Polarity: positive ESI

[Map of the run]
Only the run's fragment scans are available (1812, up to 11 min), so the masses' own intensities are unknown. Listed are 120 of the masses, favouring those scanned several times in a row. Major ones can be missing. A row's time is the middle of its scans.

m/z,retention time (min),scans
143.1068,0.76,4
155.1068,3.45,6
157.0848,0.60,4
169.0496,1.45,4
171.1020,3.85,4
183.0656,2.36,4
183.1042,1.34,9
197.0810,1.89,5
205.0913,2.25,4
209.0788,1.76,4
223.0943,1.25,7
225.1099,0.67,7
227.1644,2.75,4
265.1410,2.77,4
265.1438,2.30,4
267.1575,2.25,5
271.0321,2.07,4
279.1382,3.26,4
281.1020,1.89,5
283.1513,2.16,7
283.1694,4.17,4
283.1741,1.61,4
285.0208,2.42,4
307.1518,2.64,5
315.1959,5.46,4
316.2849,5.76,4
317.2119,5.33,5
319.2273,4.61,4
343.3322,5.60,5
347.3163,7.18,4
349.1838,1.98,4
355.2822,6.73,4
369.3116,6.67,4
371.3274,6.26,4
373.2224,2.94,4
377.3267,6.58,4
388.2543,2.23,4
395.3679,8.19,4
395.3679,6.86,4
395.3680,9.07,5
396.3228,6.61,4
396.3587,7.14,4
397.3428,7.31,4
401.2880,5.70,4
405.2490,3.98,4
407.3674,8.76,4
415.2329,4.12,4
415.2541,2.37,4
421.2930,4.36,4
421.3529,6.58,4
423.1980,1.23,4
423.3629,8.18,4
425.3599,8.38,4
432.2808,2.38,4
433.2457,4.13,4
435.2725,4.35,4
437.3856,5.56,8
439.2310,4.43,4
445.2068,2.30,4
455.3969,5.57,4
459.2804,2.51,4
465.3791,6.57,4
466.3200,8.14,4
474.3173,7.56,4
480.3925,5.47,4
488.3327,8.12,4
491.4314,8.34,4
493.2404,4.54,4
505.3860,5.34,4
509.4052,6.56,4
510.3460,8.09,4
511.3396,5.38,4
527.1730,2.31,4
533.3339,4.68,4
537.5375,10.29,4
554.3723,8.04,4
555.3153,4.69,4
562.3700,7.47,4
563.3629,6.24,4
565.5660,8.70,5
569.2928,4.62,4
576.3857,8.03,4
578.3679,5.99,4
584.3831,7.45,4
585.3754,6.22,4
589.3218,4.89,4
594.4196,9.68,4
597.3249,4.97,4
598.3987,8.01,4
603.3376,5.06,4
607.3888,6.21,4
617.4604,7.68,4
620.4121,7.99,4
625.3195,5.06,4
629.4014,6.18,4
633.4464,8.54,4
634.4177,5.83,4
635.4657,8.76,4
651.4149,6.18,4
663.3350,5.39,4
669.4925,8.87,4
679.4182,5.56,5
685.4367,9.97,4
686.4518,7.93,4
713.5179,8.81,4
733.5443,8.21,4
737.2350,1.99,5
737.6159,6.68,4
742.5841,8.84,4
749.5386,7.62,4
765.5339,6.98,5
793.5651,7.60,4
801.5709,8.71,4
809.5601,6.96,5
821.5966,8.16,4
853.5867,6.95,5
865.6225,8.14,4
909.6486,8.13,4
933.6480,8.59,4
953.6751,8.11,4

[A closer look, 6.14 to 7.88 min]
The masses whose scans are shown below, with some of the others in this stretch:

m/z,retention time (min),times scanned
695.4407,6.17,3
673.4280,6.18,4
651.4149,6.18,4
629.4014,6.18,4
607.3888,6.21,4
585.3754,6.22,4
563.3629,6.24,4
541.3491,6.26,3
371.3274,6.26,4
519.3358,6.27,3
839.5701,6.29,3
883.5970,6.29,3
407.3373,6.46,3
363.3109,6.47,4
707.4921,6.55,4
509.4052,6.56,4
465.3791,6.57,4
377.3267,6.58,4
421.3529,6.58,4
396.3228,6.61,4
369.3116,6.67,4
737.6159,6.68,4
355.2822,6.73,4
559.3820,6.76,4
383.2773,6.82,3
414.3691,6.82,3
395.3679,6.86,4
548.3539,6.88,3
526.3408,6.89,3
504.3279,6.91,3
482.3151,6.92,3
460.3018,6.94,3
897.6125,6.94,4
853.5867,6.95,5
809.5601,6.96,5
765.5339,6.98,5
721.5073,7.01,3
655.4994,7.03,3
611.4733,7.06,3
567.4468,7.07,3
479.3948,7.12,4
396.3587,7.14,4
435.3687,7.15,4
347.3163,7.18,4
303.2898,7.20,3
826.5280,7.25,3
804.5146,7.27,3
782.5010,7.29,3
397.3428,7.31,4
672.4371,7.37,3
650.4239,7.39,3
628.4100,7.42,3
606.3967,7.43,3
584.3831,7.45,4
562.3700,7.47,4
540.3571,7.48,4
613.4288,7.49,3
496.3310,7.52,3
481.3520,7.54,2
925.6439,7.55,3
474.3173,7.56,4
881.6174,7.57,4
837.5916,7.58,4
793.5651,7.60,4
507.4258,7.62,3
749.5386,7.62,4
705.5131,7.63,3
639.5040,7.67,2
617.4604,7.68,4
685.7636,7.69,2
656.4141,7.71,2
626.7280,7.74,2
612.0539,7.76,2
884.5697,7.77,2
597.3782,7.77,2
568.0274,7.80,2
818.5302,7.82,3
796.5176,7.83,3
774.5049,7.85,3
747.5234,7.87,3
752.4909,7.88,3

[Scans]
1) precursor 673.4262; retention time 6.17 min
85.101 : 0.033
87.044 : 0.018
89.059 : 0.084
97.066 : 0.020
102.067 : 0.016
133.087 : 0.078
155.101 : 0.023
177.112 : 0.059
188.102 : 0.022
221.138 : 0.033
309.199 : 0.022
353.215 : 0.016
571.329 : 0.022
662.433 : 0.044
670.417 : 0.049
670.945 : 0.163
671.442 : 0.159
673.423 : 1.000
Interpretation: By mass alone: 89.059 C4H9O2+, 87.044 C4H7O2+, 85.101 C6H13+. Commonly read as 89.059 (polyethylene glycol unit), though other structures fit.

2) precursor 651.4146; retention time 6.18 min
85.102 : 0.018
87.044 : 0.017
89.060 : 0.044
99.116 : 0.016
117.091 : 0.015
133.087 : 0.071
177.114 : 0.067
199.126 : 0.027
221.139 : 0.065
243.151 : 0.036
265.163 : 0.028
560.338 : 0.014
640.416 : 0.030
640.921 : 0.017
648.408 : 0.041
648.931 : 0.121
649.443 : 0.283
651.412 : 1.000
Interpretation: By mass alone: 117.091 C6H13O2+, 99.116 C7H15+, 89.060 C4H9O2+, 87.044 C4H7O2+. Commonly read as 89.060 (polyethylene glycol unit), though other structures fit.

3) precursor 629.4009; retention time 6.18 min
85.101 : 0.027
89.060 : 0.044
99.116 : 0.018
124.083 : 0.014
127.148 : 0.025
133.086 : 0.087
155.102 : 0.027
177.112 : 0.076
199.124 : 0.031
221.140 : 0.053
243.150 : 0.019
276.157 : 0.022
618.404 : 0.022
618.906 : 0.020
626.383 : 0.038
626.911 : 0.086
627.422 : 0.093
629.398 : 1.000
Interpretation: By mass alone: 133.086 C6H13O3+, 127.148 C9H19+, 99.116 C7H15+, 85.101 C6H13+. Commonly read as 133.086 (polyethylene glycol unit), though other structures fit.

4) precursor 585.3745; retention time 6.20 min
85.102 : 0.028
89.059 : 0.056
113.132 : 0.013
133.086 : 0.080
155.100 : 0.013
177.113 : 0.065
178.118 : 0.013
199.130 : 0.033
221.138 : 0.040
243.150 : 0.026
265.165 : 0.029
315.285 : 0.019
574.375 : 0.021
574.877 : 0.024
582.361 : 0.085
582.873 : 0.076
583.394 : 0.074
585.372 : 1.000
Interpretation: By mass alone: 133.086 C6H13O3+, 113.132 C8H17+, 89.059 C4H9O2+. Commonly read as 133.086 (polyethylene glycol unit), 89.059 (polyethylene glycol unit), though other structures fit.

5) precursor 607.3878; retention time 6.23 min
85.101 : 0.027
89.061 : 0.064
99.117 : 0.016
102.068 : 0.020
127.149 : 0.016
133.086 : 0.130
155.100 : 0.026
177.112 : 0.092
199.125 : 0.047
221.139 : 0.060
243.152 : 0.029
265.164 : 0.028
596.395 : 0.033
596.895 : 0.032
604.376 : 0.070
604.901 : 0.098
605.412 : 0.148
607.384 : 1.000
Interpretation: By mass alone: 133.086 C6H13O3+, 99.117 C7H15+, 85.101 C6H13+. Commonly read as 133.086 (polyethylene glycol unit), though other structures fit.

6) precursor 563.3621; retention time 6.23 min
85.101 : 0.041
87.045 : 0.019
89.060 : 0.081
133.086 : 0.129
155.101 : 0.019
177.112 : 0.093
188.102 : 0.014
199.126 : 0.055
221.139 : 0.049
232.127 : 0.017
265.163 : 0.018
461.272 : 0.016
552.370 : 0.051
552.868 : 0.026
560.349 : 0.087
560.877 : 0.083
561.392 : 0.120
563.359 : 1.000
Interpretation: By mass alone: 133.086 C6H13O3+, 89.060 C4H9O2+, 85.101 C6H13+. Commonly read as 133.086 (polyethylene glycol unit), 89.060 (polyethylene glycol unit), though other structures fit.

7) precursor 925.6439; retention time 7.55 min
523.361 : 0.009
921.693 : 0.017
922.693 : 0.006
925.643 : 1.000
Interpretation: Ion formula probably C46H94NaO16+. This ion alone may not settle the call.

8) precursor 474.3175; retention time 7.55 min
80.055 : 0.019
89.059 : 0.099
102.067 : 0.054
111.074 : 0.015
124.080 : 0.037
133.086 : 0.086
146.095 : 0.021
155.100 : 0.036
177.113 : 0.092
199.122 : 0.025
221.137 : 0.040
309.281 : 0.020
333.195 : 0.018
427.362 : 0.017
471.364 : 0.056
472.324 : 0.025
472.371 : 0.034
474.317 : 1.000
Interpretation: By mass alone: 133.086 C6H13O3+, 89.059 C4H9O2+. Commonly read as 133.086 (polyethylene glycol unit), 89.059 (polyethylene glycol unit), though other structures fit.

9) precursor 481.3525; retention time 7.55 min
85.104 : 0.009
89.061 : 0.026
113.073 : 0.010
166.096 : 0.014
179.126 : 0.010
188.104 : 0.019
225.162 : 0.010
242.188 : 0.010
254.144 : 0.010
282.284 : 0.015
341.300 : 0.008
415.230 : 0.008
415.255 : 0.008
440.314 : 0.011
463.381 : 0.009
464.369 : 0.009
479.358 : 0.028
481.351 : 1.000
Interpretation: Ion formula probably C26H50NaO6+. This ion alone may not settle the call.

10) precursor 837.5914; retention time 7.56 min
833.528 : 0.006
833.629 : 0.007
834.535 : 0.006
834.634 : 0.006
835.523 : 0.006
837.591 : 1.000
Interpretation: Ion formula probably C42H86NaO14+. This ion alone may not settle the call.

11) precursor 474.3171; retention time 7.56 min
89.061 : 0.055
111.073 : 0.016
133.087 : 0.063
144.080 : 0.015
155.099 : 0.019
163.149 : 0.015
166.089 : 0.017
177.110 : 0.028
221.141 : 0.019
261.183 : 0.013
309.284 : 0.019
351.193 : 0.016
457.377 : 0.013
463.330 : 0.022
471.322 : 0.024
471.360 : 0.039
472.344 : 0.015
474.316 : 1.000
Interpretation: By mass alone: 144.080 C10H10N+.

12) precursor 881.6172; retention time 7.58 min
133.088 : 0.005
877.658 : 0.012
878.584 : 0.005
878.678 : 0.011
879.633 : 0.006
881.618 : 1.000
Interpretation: Composition C44H90NaO15+; not identified further. This ion alone may not settle the call.

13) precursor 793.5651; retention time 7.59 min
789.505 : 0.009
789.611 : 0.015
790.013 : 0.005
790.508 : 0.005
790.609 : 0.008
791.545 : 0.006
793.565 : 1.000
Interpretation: Ion formula probably C40H82NaO13+. This ion alone may not settle the call.

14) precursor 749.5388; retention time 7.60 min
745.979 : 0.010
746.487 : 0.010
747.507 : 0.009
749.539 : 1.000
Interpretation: Ion formula probably C38H78NaO12+. This ion alone may not settle the call.

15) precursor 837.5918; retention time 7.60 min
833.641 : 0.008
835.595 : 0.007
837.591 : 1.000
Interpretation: Ion formula probably C42H86NaO14+. This ion alone may not settle the call.

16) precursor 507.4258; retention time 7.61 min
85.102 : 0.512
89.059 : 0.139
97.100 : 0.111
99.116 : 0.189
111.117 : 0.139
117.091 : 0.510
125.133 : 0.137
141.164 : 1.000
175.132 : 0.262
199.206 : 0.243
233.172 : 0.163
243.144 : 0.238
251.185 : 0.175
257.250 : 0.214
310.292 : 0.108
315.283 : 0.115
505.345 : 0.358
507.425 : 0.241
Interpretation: C28H59O7+; most likely C28H58O7 as [M+H]+. No structure assigned. A better scan would help confirm this. (p = 0.71).
Annotated peaks: m/z 85.102 C6H13+; m/z 97.100 C7H13+; m/z 99.116 C7H15+; m/z 111.117 C8H15+; m/z 117.091 C6H13O2+; m/z 125.133 C9H17+; m/z 141.164 C10H21+; m/z 175.132 C9H19O3+; m/z 251.185 C12H27O5+; m/z 507.425 precursor

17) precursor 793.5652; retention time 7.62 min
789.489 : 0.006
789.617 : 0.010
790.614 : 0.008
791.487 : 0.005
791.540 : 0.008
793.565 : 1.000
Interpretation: Ion formula probably C40H82NaO13+. This ion alone may not settle the call.

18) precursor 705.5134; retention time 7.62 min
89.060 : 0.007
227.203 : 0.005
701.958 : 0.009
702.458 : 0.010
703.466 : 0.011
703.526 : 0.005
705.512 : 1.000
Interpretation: Ion formula probably C36H74NaO11+. This ion alone may not settle the call.

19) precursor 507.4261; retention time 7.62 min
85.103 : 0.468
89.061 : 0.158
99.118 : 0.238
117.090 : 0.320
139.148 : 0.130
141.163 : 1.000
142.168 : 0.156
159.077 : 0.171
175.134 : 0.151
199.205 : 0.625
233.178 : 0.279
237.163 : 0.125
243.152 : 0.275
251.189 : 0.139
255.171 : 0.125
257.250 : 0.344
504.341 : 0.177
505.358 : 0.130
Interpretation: Ion formula probably C28H59O7+. A better scan would help confirm this.

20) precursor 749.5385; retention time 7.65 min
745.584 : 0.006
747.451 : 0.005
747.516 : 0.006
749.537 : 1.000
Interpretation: Ion formula probably C38H78NaO12+. This ion alone may not settle the call.

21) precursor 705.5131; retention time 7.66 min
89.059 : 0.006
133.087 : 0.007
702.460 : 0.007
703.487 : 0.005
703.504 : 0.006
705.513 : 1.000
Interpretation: Ion formula probably C36H74NaO11+. This ion alone may not settle the call.

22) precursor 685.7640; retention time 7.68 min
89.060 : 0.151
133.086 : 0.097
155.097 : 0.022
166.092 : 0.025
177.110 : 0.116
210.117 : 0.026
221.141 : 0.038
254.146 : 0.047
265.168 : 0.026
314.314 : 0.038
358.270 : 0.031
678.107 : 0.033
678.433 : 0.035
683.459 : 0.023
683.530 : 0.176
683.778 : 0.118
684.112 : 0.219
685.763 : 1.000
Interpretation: By mass alone: 133.086 C6H13O3+, 89.060 C4H9O2+. Commonly read as 133.086 (polyethylene glycol unit), 89.060 (polyethylene glycol unit), though other structures fit.

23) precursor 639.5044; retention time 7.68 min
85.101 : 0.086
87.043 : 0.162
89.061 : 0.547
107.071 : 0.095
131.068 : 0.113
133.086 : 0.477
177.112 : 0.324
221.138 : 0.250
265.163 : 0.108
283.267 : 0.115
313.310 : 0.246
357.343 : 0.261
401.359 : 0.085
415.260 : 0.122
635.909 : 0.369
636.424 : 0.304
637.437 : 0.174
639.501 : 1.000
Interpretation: Ion formula probably C34H71O10+. A better scan would help confirm this.

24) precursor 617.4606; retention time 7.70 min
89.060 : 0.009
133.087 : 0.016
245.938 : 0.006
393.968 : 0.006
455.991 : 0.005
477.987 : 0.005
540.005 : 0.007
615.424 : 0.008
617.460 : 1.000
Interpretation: Ion formula probably C32H66NaO9+. This ion alone may not settle the call.

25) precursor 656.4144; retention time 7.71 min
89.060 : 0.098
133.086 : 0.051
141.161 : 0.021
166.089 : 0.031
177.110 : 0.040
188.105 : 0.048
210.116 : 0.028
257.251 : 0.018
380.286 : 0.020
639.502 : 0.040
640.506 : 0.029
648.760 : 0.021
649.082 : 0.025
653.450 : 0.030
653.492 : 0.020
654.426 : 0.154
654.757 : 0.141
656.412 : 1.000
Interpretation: By mass alone: 133.086 C6H13O3+, 89.060 C4H9O2+. Commonly read as 133.086 (polyethylene glycol unit), 89.060 (polyethylene glycol unit), though other structures fit.

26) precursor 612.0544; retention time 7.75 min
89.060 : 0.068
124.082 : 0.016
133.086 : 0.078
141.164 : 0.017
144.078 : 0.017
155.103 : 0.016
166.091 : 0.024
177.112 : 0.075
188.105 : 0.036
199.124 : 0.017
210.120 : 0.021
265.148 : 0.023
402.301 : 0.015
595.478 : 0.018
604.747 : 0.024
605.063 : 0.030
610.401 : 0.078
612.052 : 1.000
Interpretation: By mass alone: 141.164 C10H21+, 133.086 C6H13O3+, 89.060 C4H9O2+. Commonly read as 133.086 (polyethylene glycol unit), 89.060 (polyethylene glycol unit), though other structures fit.

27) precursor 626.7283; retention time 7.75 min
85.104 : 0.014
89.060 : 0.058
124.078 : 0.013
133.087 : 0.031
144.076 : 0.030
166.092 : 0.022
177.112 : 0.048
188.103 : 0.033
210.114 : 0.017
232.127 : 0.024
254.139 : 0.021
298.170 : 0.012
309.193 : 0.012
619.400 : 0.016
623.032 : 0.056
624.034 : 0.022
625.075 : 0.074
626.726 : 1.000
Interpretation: By mass alone: 144.076 C5H10N3O2+, 89.060 C4H9O2+. Commonly read as 89.060 (polyethylene glycol unit), though other structures fit.

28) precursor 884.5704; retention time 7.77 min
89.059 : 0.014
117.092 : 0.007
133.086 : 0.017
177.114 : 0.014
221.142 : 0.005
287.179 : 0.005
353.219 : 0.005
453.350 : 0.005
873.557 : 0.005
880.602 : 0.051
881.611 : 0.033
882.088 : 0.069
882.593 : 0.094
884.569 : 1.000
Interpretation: By mass alone: 133.086 C6H13O3+, 89.059 C4H9O2+. Commonly read as 133.086 (polyethylene glycol unit), though other structures fit.

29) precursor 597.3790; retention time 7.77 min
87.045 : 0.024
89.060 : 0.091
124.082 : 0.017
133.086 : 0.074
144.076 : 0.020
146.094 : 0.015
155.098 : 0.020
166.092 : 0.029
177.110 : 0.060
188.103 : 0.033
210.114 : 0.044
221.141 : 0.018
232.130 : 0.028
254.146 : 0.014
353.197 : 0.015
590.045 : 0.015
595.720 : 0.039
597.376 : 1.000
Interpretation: By mass alone: 144.076 C5H10N3O2+, 133.086 C6H13O3+, 89.060 C4H9O2+, 87.045 C4H7O2+. Commonly read as 133.086 (polyethylene glycol unit), 89.060 (polyethylene glycol unit), though other structures fit.

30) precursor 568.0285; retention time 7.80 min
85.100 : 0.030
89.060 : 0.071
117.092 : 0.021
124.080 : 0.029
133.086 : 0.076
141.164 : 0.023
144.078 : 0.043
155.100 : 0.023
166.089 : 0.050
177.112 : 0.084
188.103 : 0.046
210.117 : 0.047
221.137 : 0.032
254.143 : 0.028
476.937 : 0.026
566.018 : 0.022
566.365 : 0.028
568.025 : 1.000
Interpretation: By mass alone: 133.086 C6H13O3+, 89.060 C4H9O2+, 85.100 C6H13+. Commonly read as 133.086 (polyethylene glycol unit), 89.060 (polyethylene glycol unit), though other structures fit.

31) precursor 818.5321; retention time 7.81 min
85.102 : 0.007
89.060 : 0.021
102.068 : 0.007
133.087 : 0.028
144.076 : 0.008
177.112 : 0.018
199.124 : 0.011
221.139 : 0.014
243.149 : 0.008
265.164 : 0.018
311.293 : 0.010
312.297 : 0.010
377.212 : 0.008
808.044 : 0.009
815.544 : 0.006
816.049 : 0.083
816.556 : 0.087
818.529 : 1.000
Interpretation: Ion formula probably C46H77NO9P+. A better scan would help confirm this.

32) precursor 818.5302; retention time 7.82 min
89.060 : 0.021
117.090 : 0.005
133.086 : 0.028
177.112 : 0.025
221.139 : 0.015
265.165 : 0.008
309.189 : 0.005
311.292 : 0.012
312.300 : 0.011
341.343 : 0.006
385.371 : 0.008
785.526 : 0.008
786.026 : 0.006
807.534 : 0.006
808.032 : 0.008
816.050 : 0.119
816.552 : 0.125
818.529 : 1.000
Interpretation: Ion formula probably C46H77NO9P+. A better scan would help confirm this.

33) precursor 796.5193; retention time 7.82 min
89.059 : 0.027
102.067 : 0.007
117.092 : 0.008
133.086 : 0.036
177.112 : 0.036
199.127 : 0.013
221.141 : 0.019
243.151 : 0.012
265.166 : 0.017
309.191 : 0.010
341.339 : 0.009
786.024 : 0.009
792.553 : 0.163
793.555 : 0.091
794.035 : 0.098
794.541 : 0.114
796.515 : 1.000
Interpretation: By mass alone: 133.086 C6H13O3+, 89.059 C4H9O2+. Commonly read as 133.086 (polyethylene glycol unit), 89.059 (polyethylene glycol unit), though other structures fit.

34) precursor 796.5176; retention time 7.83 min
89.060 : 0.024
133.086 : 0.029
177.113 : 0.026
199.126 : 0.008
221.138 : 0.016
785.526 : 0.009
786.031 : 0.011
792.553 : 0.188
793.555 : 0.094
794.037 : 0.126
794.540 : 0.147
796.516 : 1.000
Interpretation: By mass alone: 133.086 C6H13O3+, 89.060 C4H9O2+. Commonly read as 133.086 (polyethylene glycol unit), though other structures fit.

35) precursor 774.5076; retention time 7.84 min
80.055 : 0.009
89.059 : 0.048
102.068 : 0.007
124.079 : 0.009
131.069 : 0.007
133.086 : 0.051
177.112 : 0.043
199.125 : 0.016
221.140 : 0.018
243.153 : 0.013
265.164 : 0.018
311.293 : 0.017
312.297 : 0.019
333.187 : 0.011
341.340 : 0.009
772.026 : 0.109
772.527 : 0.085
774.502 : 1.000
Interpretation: By mass alone: 133.086 C6H13O3+, 89.059 C4H9O2+. Commonly read as 133.086 (polyethylene glycol unit), 89.059 (polyethylene glycol unit), though other structures fit.

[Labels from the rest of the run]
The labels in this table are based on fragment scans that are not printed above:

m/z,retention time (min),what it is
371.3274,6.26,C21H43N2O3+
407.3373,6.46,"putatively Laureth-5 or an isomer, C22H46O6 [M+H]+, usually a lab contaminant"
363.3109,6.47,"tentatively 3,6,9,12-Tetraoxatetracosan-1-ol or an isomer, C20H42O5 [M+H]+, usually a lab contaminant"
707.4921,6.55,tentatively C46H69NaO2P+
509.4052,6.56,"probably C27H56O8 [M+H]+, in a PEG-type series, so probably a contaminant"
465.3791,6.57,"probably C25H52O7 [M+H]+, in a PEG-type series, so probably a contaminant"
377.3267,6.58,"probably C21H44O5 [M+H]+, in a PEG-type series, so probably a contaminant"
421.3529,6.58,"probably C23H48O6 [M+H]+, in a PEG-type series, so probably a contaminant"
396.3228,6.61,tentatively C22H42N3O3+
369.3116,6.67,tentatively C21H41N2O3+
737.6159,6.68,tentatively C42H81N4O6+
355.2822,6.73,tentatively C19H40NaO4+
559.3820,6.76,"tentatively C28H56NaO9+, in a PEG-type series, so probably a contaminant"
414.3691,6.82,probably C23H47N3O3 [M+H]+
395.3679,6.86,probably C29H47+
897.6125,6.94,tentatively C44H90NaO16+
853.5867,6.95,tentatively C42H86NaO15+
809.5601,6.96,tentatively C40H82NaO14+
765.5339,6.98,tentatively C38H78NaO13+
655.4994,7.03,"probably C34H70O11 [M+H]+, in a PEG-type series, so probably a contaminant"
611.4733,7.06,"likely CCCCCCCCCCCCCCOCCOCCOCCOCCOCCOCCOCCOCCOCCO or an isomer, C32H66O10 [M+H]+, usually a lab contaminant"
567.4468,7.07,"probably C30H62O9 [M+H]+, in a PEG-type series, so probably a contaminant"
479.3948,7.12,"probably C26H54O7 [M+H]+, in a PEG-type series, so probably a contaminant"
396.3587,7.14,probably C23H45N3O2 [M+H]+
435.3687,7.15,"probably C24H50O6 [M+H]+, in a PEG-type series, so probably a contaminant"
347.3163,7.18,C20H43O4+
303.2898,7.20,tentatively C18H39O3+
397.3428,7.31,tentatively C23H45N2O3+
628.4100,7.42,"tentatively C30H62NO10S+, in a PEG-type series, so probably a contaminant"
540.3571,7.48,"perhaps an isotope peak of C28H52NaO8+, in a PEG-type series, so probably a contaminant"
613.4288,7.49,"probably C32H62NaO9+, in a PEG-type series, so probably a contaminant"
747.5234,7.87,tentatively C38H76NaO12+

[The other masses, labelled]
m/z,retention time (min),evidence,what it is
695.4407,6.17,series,"likely a PEG-type polymer or detergent, in a series 44.026 Da apart in neutral mass"
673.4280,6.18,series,"likely a PEG-type polymer or detergent, in a series 44.026 Da apart in neutral mass"
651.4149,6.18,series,"likely a PEG-type polymer or detergent, in a series 44.026 Da apart in neutral mass"
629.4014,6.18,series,"likely a PEG-type polymer or detergent, in a series 44.026 Da apart in neutral mass"
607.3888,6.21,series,"likely a PEG-type polymer or detergent, in a series 44.026 Da apart in neutral mass"
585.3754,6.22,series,"likely a PEG-type polymer or detergent, in a series 44.026 Da apart in neutral mass"
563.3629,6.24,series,"likely a PEG-type polymer or detergent, in a series 44.026 Da apart in neutral mass"
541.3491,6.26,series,"likely a PEG-type polymer or detergent, in a series 44.026 Da apart in neutral mass"
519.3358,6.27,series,"likely a PEG-type polymer or detergent, in a series 44.026 Da apart in neutral mass"
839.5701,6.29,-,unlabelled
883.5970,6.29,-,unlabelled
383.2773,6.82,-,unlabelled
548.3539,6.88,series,"likely a PEG-type polymer or detergent, in a series 44.026 Da apart in neutral mass"
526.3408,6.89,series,"likely a PEG-type polymer or detergent, in a series 44.026 Da apart in neutral mass"
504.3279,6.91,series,"likely a PEG-type polymer or detergent, in a series 44.026 Da apart in neutral mass"
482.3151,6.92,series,"likely a PEG-type polymer or detergent, in a series 44.026 Da apart in neutral mass"
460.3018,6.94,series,"likely a PEG-type polymer or detergent, in a series 44.026 Da apart in neutral mass"
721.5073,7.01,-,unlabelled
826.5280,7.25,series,"likely a PEG-type polymer or detergent, in a series 44.026 Da apart in neutral mass"
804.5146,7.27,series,"likely a PEG-type polymer or detergent, in a series 44.026 Da apart in neutral mass"
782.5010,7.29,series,"likely a PEG-type polymer or detergent, in a series 44.026 Da apart in neutral mass"
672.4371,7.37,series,"likely a PEG-type polymer or detergent, in a series 44.026 Da apart in neutral mass"
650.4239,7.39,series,"likely a PEG-type polymer or detergent, in a series 44.026 Da apart in neutral mass"
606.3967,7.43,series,"likely a PEG-type polymer or detergent, in a series 44.026 Da apart in neutral mass"
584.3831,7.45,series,"likely a PEG-type polymer or detergent, in a series 44.026 Da apart in neutral mass"
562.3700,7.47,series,"likely a PEG-type polymer or detergent, in a series 44.026 Da apart in neutral mass"
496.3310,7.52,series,"likely a PEG-type polymer or detergent, in a series 44.026 Da apart in neutral mass"
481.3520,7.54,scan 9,"tentatively C26H50NaO6+, in a PEG-type series, so probably a contaminant"
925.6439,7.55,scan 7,tentatively C46H94NaO16+
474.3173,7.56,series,"likely a PEG-type polymer or detergent, in a series 44.026 Da apart in neutral mass"
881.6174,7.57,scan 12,probably C44H90NaO15+
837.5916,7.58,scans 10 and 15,tentatively C42H86NaO14+
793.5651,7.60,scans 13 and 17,tentatively C40H82NaO13+
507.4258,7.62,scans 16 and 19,"probably C28H58O7 [M+H]+, in a PEG-type series, so probably a contaminant"
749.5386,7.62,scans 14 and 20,tentatively C38H78NaO12+
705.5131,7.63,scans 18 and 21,tentatively C36H74NaO11+
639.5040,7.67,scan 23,"tentatively C34H71O10+, in a PEG-type series, so probably a contaminant"
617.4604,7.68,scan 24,tentatively C32H66NaO9+
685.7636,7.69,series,"likely a PEG-type polymer or detergent, in a series 44.026 Da apart in neutral mass"
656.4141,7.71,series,"likely a PEG-type polymer or detergent, in a series 44.026 Da apart in neutral mass"
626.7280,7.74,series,"likely a PEG-type polymer or detergent, in a series 44.026 Da apart in neutral mass"
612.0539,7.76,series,"likely a PEG-type polymer or detergent, in a series 44.026 Da apart in neutral mass"
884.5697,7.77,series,"likely a PEG-type polymer or detergent, in a series 44.026 Da apart in neutral mass"
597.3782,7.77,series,"likely a PEG-type polymer or detergent, in a series 44.026 Da apart in neutral mass"
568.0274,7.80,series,"likely a PEG-type polymer or detergent, in a series 44.026 Da apart in neutral mass"
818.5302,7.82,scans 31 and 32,"tentatively C46H77NO9P+, in a PEG-type series, so probably a contaminant"
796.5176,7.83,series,"likely a PEG-type polymer or detergent, in a series 44.026 Da apart in neutral mass"
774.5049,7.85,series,"likely a PEG-type polymer or detergent, in a series 44.026 Da apart in neutral mass"
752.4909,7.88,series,"likely a PEG-type polymer or detergent, in a series 44.026 Da apart in neutral mass"